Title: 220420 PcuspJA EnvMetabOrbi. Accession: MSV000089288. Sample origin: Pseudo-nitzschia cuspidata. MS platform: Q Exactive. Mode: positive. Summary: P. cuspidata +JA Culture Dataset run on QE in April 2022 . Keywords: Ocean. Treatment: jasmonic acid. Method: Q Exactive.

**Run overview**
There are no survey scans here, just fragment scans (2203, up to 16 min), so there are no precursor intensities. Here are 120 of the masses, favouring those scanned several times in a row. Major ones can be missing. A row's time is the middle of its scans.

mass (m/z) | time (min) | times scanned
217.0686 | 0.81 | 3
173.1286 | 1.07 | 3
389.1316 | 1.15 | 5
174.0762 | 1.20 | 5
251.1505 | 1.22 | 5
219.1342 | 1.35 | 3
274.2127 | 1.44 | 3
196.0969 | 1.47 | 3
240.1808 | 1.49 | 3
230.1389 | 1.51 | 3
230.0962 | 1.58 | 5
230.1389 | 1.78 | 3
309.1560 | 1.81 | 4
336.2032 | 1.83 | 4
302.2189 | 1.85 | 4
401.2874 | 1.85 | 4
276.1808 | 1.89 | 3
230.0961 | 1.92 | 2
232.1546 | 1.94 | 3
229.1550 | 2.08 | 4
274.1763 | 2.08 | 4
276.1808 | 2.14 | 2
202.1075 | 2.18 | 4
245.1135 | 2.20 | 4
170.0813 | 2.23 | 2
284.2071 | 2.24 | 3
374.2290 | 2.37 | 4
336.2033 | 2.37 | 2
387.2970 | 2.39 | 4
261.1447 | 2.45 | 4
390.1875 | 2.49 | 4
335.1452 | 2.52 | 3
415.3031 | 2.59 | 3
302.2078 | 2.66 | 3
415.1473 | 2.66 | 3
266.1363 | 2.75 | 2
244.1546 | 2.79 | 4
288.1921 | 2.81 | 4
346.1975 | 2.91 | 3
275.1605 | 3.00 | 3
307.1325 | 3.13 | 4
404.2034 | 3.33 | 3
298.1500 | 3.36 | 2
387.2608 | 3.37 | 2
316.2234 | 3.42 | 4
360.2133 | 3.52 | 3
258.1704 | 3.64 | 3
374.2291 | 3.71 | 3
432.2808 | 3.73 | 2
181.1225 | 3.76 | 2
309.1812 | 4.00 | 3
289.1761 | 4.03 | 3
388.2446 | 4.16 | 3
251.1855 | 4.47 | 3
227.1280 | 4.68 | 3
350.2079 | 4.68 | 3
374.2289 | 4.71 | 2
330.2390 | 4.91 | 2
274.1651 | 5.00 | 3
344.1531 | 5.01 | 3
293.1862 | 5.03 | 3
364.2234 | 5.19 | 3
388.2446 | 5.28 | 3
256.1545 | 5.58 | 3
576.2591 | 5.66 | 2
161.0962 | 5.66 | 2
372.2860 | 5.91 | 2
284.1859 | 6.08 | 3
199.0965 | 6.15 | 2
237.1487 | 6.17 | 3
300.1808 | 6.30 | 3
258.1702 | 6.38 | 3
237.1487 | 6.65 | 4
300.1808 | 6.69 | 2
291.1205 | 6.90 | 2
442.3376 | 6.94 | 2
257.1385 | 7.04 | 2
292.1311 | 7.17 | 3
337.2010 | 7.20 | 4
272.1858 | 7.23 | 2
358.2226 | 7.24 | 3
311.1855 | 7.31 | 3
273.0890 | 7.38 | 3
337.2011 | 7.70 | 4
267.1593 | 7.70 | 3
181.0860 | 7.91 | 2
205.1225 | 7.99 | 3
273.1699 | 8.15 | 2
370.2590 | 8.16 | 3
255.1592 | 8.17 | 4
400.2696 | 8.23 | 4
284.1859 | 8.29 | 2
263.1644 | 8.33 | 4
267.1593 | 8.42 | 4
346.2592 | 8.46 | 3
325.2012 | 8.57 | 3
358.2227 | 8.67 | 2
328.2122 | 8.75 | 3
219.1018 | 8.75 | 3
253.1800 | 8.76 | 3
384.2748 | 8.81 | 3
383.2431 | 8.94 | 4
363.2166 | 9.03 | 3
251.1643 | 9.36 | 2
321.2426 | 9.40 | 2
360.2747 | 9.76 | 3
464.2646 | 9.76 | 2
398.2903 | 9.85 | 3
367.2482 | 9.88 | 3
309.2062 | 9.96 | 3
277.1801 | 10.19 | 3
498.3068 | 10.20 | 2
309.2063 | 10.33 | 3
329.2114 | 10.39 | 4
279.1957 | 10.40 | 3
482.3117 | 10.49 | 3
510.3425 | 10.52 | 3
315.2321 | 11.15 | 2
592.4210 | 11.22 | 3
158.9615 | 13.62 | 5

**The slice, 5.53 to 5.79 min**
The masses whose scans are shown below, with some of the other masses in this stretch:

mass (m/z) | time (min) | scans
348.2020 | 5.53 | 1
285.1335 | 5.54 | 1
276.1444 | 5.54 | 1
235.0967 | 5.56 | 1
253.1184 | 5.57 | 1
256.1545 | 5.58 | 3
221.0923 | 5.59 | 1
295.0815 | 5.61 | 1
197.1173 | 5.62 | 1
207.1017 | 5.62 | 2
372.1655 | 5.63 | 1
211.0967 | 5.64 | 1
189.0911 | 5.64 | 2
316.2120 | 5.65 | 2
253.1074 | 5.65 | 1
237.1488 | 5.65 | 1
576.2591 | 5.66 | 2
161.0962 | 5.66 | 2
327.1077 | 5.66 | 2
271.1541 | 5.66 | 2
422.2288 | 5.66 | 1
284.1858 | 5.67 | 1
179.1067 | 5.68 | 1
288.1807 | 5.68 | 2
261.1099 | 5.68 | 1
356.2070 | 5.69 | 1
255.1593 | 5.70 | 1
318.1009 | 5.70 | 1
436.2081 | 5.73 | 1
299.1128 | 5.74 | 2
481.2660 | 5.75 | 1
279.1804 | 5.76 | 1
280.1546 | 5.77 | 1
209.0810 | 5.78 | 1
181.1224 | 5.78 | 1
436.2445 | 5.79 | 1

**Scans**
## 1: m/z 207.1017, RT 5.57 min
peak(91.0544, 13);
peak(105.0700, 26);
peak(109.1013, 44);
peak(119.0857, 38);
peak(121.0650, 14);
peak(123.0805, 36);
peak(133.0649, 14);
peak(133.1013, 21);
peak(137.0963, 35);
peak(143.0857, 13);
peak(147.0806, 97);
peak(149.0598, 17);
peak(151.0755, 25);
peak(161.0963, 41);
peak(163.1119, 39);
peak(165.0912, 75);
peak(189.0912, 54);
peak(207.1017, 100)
The ion is C12H15O3+. May be an in-source fragment.
Peak formulas, by exact mass:
207.1017: precursor
189.0912: C12H13O2+
165.0912: C10H13O2+
163.1119: C11H15O+
161.0963: C11H13O+
151.0755: C9H11O2+
149.0598: C9H9O2+
147.0806: C10H11O+
143.0857: C11H11+
137.0963: C9H13O+
133.0649: C9H9O+
121.0650: C8H9O+
119.0857: C9H11+
109.1013: C8H13+
105.0700: C8H9+
91.0544: C7H7+

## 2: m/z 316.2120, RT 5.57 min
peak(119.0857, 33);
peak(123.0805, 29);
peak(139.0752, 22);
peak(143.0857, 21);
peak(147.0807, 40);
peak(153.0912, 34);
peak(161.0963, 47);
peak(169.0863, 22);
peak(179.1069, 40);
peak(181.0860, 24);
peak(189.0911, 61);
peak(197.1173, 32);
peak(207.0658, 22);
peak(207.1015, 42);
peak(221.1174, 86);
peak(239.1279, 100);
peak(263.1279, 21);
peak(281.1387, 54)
Ion C16H30NO5+, likely [M+NH4]+ of C16H26O5; structure open.
Peak formulas, by exact mass:
239.1279: C13H19O4+
221.1174: C13H17O3+
197.1173: C11H17O3+
169.0863: C9H13O3+
161.0963: C11H13O+
153.0912: C9H13O2+
147.0807: C10H11O+
143.0857: C11H11+
139.0752: C8H11O2+
119.0857: C9H11+

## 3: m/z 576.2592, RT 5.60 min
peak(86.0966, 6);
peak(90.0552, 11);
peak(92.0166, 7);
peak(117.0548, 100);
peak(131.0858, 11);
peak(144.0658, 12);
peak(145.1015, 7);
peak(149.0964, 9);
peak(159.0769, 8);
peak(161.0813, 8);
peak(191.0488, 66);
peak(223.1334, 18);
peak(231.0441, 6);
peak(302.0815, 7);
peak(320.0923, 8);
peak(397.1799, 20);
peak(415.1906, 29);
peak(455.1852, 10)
Small ions: 161.0813 C7H13O4+, 159.0769 C6H11N2O3+, 149.0964 C10H13O+, 145.1015 C11H13+, 144.0658 C6H10NO3+, 131.0858 C10H11+, 117.0548 C5H9O3+, 90.0552 C3H8NO2+, 86.0966 C5H12N+. No confident formula. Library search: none.

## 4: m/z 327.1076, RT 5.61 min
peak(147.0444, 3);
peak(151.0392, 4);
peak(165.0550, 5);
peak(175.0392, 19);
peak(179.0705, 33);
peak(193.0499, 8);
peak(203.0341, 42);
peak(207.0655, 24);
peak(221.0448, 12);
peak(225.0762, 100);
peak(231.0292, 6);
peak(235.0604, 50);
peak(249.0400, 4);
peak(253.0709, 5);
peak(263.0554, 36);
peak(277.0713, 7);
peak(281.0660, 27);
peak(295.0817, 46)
Ion C15H19O8+, likely [M+H]+ of C15H18O8; structure open.
Peak formulas, by exact mass:
295.0817: C14H15O7+
281.0660: C13H13O7+
277.0713: C14H13O6+
263.0554: C13H11O6+
253.0709: C12H13O6+
235.0604: C12H11O5+
231.0292: C12H7O5+
225.0762: C11H13O5+
221.0448: C11H9O5+
207.0655: C11H11O4+
193.0499: C10H9O4+
179.0705: C10H11O3+
175.0392: C10H7O3+
165.0550: C9H9O3+
151.0392: C8H7O3+

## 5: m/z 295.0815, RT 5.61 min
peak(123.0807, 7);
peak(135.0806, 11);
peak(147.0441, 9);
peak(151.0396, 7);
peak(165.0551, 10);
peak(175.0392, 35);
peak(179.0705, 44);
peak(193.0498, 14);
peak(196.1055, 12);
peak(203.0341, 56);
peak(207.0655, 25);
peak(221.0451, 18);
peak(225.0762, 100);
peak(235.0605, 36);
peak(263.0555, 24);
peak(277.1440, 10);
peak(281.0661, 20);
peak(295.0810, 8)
The ion is C14H15O7+.
Peak formulas, by exact mass:
295.0810: precursor
281.0661: C13H13O7+
263.0555: C13H11O6+
235.0605: C12H11O5+
225.0762: C11H13O5+
221.0451: C11H9O5+
207.0655: C11H11O4+
203.0341: C11H7O4+
193.0498: C10H9O4+
179.0705: C10H11O3+
175.0392: C10H7O3+
165.0551: C9H9O3+
151.0396: C8H7O3+
147.0441: C9H7O2+
135.0806: C9H11O+

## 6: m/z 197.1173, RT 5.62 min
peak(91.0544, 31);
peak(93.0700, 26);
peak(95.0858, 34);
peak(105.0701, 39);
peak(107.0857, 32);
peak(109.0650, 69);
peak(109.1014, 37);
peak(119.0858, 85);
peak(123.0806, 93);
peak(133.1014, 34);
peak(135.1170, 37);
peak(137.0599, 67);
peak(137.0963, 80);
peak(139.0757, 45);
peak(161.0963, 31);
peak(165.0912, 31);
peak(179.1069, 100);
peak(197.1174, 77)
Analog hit: Methyl jasmonate | CCC=CCC1C(=O)CCC1CC(=O)OC | [M+H]+ | delta -28.0313 | -C2H4. Ion C11H17O3+, neutral C11H16O3. The scaffold is a hypothesis.
Peak formulas, by exact mass:
197.1174: precursor
179.1069: C11H15O2+
165.0912: C10H13O2+
161.0963: C11H13O+
137.0963: C9H13O+
137.0599: C8H9O2+
119.0858: C9H11+
109.1014: C8H13+
109.0650: C7H9O+
107.0857: C8H11+
105.0701: C8H9+
95.0858: C7H11+
93.0700: C7H9+
91.0544: C7H7+

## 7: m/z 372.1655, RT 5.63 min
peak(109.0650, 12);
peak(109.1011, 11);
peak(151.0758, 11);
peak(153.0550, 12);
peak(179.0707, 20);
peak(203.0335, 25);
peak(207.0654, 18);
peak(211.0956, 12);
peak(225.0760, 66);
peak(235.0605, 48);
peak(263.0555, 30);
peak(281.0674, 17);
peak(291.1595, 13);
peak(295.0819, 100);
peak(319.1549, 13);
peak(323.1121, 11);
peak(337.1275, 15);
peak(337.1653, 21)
Ion C17H26NO8+, likely [M+NH4]+ of C17H22O8; structure open.
Peak formulas, by exact mass:
323.1121: C16H19O7+
295.0819: C14H15O7+
225.0760: C11H13O5+
207.0654: C11H11O4+
203.0335: C11H7O4+
179.0707: C10H11O3+
153.0550: C8H9O3+
151.0758: C9H11O2+
109.1011: C8H13+
109.0650: C7H9O+

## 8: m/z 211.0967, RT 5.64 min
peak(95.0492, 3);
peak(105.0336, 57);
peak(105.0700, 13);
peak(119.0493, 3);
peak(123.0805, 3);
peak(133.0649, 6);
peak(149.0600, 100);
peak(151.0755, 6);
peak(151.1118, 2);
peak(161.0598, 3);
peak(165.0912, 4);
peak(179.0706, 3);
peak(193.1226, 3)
[M+H]+ of C11H14O4; best candidate, uncertain: 2-(2-Hydroxyethoxy)ethyl benzoate, O=C(OCCOCCO)c1ccccc1. Likely class: Benzene and substituted derivatives.
Peak formulas, by exact mass:
151.0755: C9H11O2+
149.0600: C9H9O2+
133.0649: C9H9O+
105.0700: C8H9+
105.0336: C7H5O+
Chance of each structure for C11H14O4 [M+H]+:
0.54 2-(2-Hydroxyethoxy)ethyl benzoate, O=C(OCCOCCO)c1ccccc1
0.46 something else

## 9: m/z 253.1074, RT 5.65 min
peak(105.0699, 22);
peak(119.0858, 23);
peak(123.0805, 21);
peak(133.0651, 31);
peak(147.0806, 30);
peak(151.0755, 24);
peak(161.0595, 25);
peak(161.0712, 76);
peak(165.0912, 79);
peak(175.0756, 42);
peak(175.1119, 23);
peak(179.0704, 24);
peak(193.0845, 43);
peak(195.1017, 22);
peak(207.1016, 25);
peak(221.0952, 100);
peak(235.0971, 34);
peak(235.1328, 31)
Precursor loses H2O to 235.0971, CH2O2 to 207.1016. Small ions: 165.0912 C10H13O2+, 151.0755 C9H11O2+, 119.0858 C9H11+, 105.0699 C8H9+. No confident formula. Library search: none.

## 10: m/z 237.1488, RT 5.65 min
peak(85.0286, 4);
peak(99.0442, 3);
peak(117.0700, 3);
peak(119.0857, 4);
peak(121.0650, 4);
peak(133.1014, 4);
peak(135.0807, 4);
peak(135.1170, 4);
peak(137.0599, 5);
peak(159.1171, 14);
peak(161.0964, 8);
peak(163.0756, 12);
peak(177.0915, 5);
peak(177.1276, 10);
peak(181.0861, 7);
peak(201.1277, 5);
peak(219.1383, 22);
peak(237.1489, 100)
Ion C14H21O3+, likely [M+H]+ of C14H20O3; structure open.
Peak formulas, by exact mass:
237.1489: precursor
219.1383: C14H19O2+
201.1277: C14H17O+
181.0861: C10H13O3+
177.1276: C12H17O+
177.0915: C11H13O2+
163.0756: C10H11O2+
161.0964: C11H13O+
159.1171: C12H15+
137.0599: C8H9O2+
135.1170: C10H15+
135.0807: C9H11O+
121.0650: C8H9O+
119.0857: C9H11+
117.0700: C9H9+
99.0442: C5H7O2+
85.0286: C4H5O2+

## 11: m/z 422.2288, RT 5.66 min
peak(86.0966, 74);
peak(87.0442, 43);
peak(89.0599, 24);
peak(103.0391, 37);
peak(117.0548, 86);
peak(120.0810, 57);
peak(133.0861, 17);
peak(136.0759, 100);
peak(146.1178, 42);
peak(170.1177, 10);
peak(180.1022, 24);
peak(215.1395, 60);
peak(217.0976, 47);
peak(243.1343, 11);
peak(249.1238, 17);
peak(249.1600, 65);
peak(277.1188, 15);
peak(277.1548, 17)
Ion C21H32N3O6+, likely [M+H]+ of C21H31N3O6; structure open. Likely class: Polypeptides.
Peak formulas, by exact mass:
277.1548: C15H21N2O3+
277.1188: C14H17N2O4+
249.1600: C14H21N2O2+
249.1238: C13H17N2O3+
243.1343: C11H19N2O4+
217.0976: C12H13N2O2+
215.1395: C10H19N2O3+
180.1022: C10H14NO2+
170.1177: C9H16NO2+
146.1178: C7H16NO2+
136.0759: C8H10NO+
120.0810: C8H10N+
117.0548: C5H9O3+
103.0391: C4H7O3+
87.0442: C4H7O2+
86.0966: C5H12N+

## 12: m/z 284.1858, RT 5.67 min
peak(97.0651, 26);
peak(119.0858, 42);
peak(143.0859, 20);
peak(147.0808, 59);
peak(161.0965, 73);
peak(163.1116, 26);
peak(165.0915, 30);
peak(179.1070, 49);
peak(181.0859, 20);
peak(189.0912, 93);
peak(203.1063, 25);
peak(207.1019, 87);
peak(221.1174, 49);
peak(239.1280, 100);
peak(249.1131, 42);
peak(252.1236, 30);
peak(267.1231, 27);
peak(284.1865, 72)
Ion C15H26NO4+, likely [M+NH4]+ of C15H22O4; structure open.
Peak formulas, by exact mass:
284.1865: precursor
239.1280: C13H19O4+
221.1174: C13H17O3+
207.1019: C12H15O3+
203.1063: C13H15O2+
189.0912: C12H13O2+
181.0859: C10H13O3+
179.1070: C11H15O2+
165.0915: C10H13O2+
163.1116: C11H15O+
147.0808: C10H11O+
143.0859: C11H11+
119.0858: C9H11+
97.0651: C6H9O+

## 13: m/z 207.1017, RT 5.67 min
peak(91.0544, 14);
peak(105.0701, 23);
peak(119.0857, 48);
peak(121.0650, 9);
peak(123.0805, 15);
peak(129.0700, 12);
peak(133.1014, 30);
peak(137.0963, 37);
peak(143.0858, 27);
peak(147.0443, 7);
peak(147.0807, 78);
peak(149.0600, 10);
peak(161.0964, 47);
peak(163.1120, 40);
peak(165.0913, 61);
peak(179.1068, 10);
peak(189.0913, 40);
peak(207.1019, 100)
The ion is C12H15O3+. May be an in-source fragment.
Peak formulas, by exact mass:
207.1019: precursor
189.0913: C12H13O2+
179.1068: C11H15O2+
165.0913: C10H13O2+
163.1120: C11H15O+
161.0964: C11H13O+
149.0600: C9H9O2+
147.0807: C10H11O+
147.0443: C9H7O2+
143.0858: C11H11+
137.0963: C9H13O+
129.0700: C10H9+
121.0650: C8H9O+
119.0857: C9H11+
105.0701: C8H9+
91.0544: C7H7+

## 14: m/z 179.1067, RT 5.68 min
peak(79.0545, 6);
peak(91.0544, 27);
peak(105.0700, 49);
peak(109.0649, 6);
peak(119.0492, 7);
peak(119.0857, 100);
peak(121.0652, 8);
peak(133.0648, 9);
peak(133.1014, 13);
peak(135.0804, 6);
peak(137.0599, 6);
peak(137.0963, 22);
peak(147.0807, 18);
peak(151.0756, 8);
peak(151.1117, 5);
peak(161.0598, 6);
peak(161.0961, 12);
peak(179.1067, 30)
The ion is C11H15O2+. May be an in-source fragment.
Peak formulas, by exact mass:
179.1067: precursor
161.0961: C11H13O+
151.1117: C10H15O+
151.0756: C9H11O2+
147.0807: C10H11O+
137.0963: C9H13O+
137.0599: C8H9O2+
135.0804: C9H11O+
133.0648: C9H9O+
121.0652: C8H9O+
119.0857: C9H11+
119.0492: C8H7O+
109.0649: C7H9O+
105.0700: C8H9+
91.0544: C7H7+
79.0545: C6H7+

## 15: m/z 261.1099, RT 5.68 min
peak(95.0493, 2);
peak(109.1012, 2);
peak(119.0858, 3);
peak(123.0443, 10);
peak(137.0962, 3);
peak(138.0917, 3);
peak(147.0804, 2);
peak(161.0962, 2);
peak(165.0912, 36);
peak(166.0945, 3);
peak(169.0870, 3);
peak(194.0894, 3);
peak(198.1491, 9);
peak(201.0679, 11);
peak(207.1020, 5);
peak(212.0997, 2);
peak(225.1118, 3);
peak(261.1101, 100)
Ion C13H18NaO4+, likely [M+Na]+ of C13H18O4; structure open. This ion alone may not settle the call.
Peak formulas, by exact mass:
261.1101: precursor
225.1118: C12H17O4+
207.1020: C12H15O3+
169.0870: C9H13O3+
165.0912: C10H13O2+
161.0962: C11H13O+
147.0804: C10H11O+
137.0962: C9H13O+
123.0443: C7H7O2+
119.0858: C9H11+
109.1012: C8H13+
95.0493: C6H7O+

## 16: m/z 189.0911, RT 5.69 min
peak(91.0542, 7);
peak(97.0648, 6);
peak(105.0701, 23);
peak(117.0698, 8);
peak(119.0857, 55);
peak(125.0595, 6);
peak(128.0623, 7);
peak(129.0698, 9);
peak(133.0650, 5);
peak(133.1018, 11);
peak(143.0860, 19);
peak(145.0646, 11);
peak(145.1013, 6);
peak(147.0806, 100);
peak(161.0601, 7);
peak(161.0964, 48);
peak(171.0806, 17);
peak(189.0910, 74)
The ion is C12H13O2+.
Peak formulas, by exact mass:
189.0910: precursor
171.0806: C12H11O+
161.0964: C11H13O+
161.0601: C10H9O2+
147.0806: C10H11O+
145.1013: C11H13+
145.0646: C10H9O+
143.0860: C11H11+
133.0650: C9H9O+
129.0698: C10H9+
125.0595: C7H9O2+
119.0857: C9H11+
117.0698: C9H9+
105.0701: C8H9+
97.0648: C6H9O+
91.0542: C7H7+

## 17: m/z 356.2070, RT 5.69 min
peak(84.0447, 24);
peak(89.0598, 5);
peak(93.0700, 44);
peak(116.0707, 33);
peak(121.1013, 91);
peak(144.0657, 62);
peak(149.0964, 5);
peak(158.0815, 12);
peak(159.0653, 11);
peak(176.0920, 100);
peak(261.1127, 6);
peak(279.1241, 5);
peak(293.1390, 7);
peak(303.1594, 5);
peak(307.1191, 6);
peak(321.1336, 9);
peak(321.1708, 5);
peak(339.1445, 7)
Ion C18H30NO6+, likely [M+H]+ of C18H29NO6; structure open.
Peak formulas, by exact mass:
321.1708: C18H25O5+
303.1594: C18H23O4+
293.1390: C16H21O5+
261.1127: C15H17O4+
176.0920: C7H14NO4+
159.0653: C7H11O4+
158.0815: C7H12NO3+
149.0964: C10H13O+
144.0657: C6H10NO3+
116.0707: C5H10NO2+
93.0700: C7H9+
89.0598: C4H9O2+
84.0447: C4H6NO+

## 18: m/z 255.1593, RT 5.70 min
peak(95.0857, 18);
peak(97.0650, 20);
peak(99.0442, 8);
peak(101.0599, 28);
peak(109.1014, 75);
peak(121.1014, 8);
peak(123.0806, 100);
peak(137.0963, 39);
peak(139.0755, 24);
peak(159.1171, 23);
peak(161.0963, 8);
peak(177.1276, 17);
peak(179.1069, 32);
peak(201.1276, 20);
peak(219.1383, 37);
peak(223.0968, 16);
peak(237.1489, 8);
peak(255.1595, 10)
Ion C14H23O4+, likely [M+H]+ of C14H22O4; structure open.
Peak formulas, by exact mass:
255.1595: precursor
237.1489: C14H21O3+
219.1383: C14H19O2+
201.1276: C14H17O+
179.1069: C11H15O2+
177.1276: C12H17O+
161.0963: C11H13O+
159.1171: C12H15+
139.0755: C8H11O2+
137.0963: C9H13O+
109.1014: C8H13+
101.0599: C5H9O2+
99.0442: C5H7O2+
97.0650: C6H9O+
95.0857: C7H11+

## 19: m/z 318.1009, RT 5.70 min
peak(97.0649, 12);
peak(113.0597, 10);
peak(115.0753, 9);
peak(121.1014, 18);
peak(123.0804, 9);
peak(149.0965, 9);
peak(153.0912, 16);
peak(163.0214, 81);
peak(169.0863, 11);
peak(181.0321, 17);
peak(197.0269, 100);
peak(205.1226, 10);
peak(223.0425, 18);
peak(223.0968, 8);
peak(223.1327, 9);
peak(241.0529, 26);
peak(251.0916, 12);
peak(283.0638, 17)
Tentative composition C13H20NO6S+.
Peak formulas, by exact mass:
283.0638: C13H15O5S+
251.0916: C13H15O5+
241.0529: C11H13O4S+
223.1327: C13H19O3+
223.0968: C12H15O4+
223.0425: C11H11O3S+
197.0269: C9H9O3S+
181.0321: C9H9O2S+
169.0863: C9H13O3+
163.0214: C9H7OS+
153.0912: C9H13O2+
149.0965: C10H13O+
115.0753: C6H11O2+
113.0597: C6H9O2+
97.0649: C6H9O+

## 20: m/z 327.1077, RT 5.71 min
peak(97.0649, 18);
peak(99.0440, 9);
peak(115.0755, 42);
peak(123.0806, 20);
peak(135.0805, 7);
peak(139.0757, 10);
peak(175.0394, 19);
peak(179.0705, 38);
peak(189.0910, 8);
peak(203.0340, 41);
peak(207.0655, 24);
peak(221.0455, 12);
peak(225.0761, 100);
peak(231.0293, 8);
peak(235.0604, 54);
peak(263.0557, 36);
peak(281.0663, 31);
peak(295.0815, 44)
Ion C15H19O8+, likely [M+H]+ of C15H18O8; structure open.
Peak formulas, by exact mass:
295.0815: C14H15O7+
281.0663: C13H13O7+
263.0557: C13H11O6+
235.0604: C12H11O5+
231.0293: C12H7O5+
225.0761: C11H13O5+
221.0455: C11H9O5+
207.0655: C11H11O4+
189.0910: C12H13O2+
179.0705: C10H11O3+
175.0394: C10H7O3+
139.0757: C8H11O2+
135.0805: C9H11O+
115.0755: C6H11O2+
99.0440: C5H7O2+
97.0649: C6H9O+

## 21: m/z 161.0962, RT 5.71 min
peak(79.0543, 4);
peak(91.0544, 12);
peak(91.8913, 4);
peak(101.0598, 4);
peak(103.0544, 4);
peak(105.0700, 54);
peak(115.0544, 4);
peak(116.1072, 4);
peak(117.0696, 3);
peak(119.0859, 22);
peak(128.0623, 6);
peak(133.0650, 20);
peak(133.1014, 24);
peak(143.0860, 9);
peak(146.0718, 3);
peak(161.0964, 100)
The ion is C11H13O+.
Peak formulas, by exact mass:
161.0964: precursor
143.0860: C11H11+
133.0650: C9H9O+
128.0623: C10H8+•
119.0859: C9H11+
117.0696: C9H9+
115.0544: C9H7+
105.0700: C8H9+
103.0544: C8H7+
91.0544: C7H7+
79.0543: C6H7+

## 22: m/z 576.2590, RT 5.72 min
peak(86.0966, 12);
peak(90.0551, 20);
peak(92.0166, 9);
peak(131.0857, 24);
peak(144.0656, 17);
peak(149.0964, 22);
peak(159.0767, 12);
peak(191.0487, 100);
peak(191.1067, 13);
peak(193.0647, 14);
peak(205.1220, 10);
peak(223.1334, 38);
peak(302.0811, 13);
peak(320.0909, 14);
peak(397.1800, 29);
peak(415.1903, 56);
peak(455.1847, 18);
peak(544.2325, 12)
Precursor loses CH4O to 544.2325. Small ions: 159.0767 C6H11N2O3+, 149.0964 C10H13O+, 144.0656 C6H10NO3+, 131.0857 C10H11+, 90.0551 C3H8NO2+, 86.0966 C5H12N+. No confident formula. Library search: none.

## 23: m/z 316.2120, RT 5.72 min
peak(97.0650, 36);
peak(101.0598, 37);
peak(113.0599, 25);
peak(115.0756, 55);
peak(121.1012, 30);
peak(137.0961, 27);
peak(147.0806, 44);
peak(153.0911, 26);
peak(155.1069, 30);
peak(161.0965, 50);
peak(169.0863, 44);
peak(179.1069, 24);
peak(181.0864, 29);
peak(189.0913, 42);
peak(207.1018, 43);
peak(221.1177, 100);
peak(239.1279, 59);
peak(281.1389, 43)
Ion C16H30NO5+, likely [M+NH4]+ of C16H26O5; structure open.
Peak formulas, by exact mass:
239.1279: C13H19O4+
221.1177: C13H17O3+
169.0863: C9H13O3+
161.0965: C11H13O+
155.1069: C9H15O2+
153.0911: C9H13O2+
147.0806: C10H11O+
137.0961: C9H13O+
115.0756: C6H11O2+
113.0599: C6H9O2+
101.0598: C5H9O2+
97.0650: C6H9O+

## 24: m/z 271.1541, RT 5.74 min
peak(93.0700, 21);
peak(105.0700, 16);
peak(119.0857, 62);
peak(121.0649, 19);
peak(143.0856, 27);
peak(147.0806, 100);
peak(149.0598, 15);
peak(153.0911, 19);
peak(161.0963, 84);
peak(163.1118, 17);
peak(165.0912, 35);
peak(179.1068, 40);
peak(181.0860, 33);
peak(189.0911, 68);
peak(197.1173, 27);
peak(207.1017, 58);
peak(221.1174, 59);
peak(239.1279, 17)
The ion is C14H23O5+.
Peak formulas, by exact mass:
239.1279: C13H19O4+
221.1174: C13H17O3+
207.1017: C12H15O3+
197.1173: C11H17O3+
189.0911: C12H13O2+
181.0860: C10H13O3+
179.1068: C11H15O2+
165.0912: C10H13O2+
163.1118: C11H15O+
161.0963: C11H13O+
153.0911: C9H13O2+
149.0598: C9H9O2+
147.0806: C10H11O+
143.0856: C11H11+
121.0649: C8H9O+
119.0857: C9H11+
105.0700: C8H9+
93.0700: C7H9+

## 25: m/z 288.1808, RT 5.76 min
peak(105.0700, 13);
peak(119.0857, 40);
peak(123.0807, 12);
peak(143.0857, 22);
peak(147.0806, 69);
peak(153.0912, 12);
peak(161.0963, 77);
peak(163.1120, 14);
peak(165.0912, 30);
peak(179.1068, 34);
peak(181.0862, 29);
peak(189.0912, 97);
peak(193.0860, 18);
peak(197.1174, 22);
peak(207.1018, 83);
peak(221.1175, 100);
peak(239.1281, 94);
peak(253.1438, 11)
Ion C14H26NO5+, likely [M+NH4]+ of C14H22O5; structure open.
Peak formulas, by exact mass:
253.1438: C14H21O4+
239.1281: C13H19O4+
221.1175: C13H17O3+
207.1018: C12H15O3+
197.1174: C11H17O3+
193.0860: C11H13O3+
189.0912: C12H13O2+
179.1068: C11H15O2+
163.1120: C11H15O+
161.0963: C11H13O+
153.0912: C9H13O2+
147.0806: C10H11O+
143.0857: C11H11+
119.0857: C9H11+
105.0700: C8H9+

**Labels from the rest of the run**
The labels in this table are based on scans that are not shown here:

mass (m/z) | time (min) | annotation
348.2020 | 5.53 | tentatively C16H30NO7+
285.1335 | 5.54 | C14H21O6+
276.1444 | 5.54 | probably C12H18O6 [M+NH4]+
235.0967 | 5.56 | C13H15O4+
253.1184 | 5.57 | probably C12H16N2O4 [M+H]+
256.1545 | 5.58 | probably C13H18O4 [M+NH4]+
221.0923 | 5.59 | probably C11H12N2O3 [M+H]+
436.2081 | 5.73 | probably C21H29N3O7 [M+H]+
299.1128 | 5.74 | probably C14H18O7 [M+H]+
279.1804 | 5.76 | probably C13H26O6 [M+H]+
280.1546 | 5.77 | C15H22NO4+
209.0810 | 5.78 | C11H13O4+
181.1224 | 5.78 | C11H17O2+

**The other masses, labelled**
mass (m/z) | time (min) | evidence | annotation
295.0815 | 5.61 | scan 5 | C14H15O7+
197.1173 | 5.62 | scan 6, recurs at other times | probably C11H16O3 [M+H]+ (perhaps background, or a peak's tail)
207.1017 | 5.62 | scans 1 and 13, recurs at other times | C12H15O3+ (perhaps background, or a peak's tail)
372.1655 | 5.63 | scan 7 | probably C17H22O8 [M+NH4]+
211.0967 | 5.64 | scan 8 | tentatively 2-(2-Hydroxyethoxy)ethyl benzoate, C11H14O4 [M+H]+, usually a lab contaminant
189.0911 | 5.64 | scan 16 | C12H13O2+
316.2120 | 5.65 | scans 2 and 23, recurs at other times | probably C16H26O5 [M+NH4]+ (perhaps background, or a peak's tail)
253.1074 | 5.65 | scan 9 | unknown
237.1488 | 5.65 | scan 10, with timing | probably [M+H-H2O]+ of the molecule that gives 255.1593 (C14H22O4)
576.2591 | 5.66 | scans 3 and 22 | unknown
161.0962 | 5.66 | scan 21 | C11H13O+
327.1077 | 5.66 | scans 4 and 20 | probably C15H18O8 [M+H]+
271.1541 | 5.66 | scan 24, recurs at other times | C14H23O5+ (perhaps background, or a peak's tail)
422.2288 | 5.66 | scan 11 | probably C21H31N3O6 [M+H]+
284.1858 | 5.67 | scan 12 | probably C15H22O4 [M+NH4]+
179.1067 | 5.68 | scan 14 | C11H15O2+
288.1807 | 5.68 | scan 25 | probably C14H22O5 [M+NH4]+
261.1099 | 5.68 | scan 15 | probably C13H18O4 [M+Na]+
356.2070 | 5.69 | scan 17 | probably C18H29NO6 [M+H]+
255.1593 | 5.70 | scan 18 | probably C14H22O4 [M+H]+
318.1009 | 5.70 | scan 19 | tentatively C13H20NO6S+
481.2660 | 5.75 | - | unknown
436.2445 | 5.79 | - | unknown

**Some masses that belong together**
- At 5.70 min, 2 masses probably come from one molecule, C14H22O4: 255.1593 [M+H]+ and 237.1488 [M+H-H2O]+.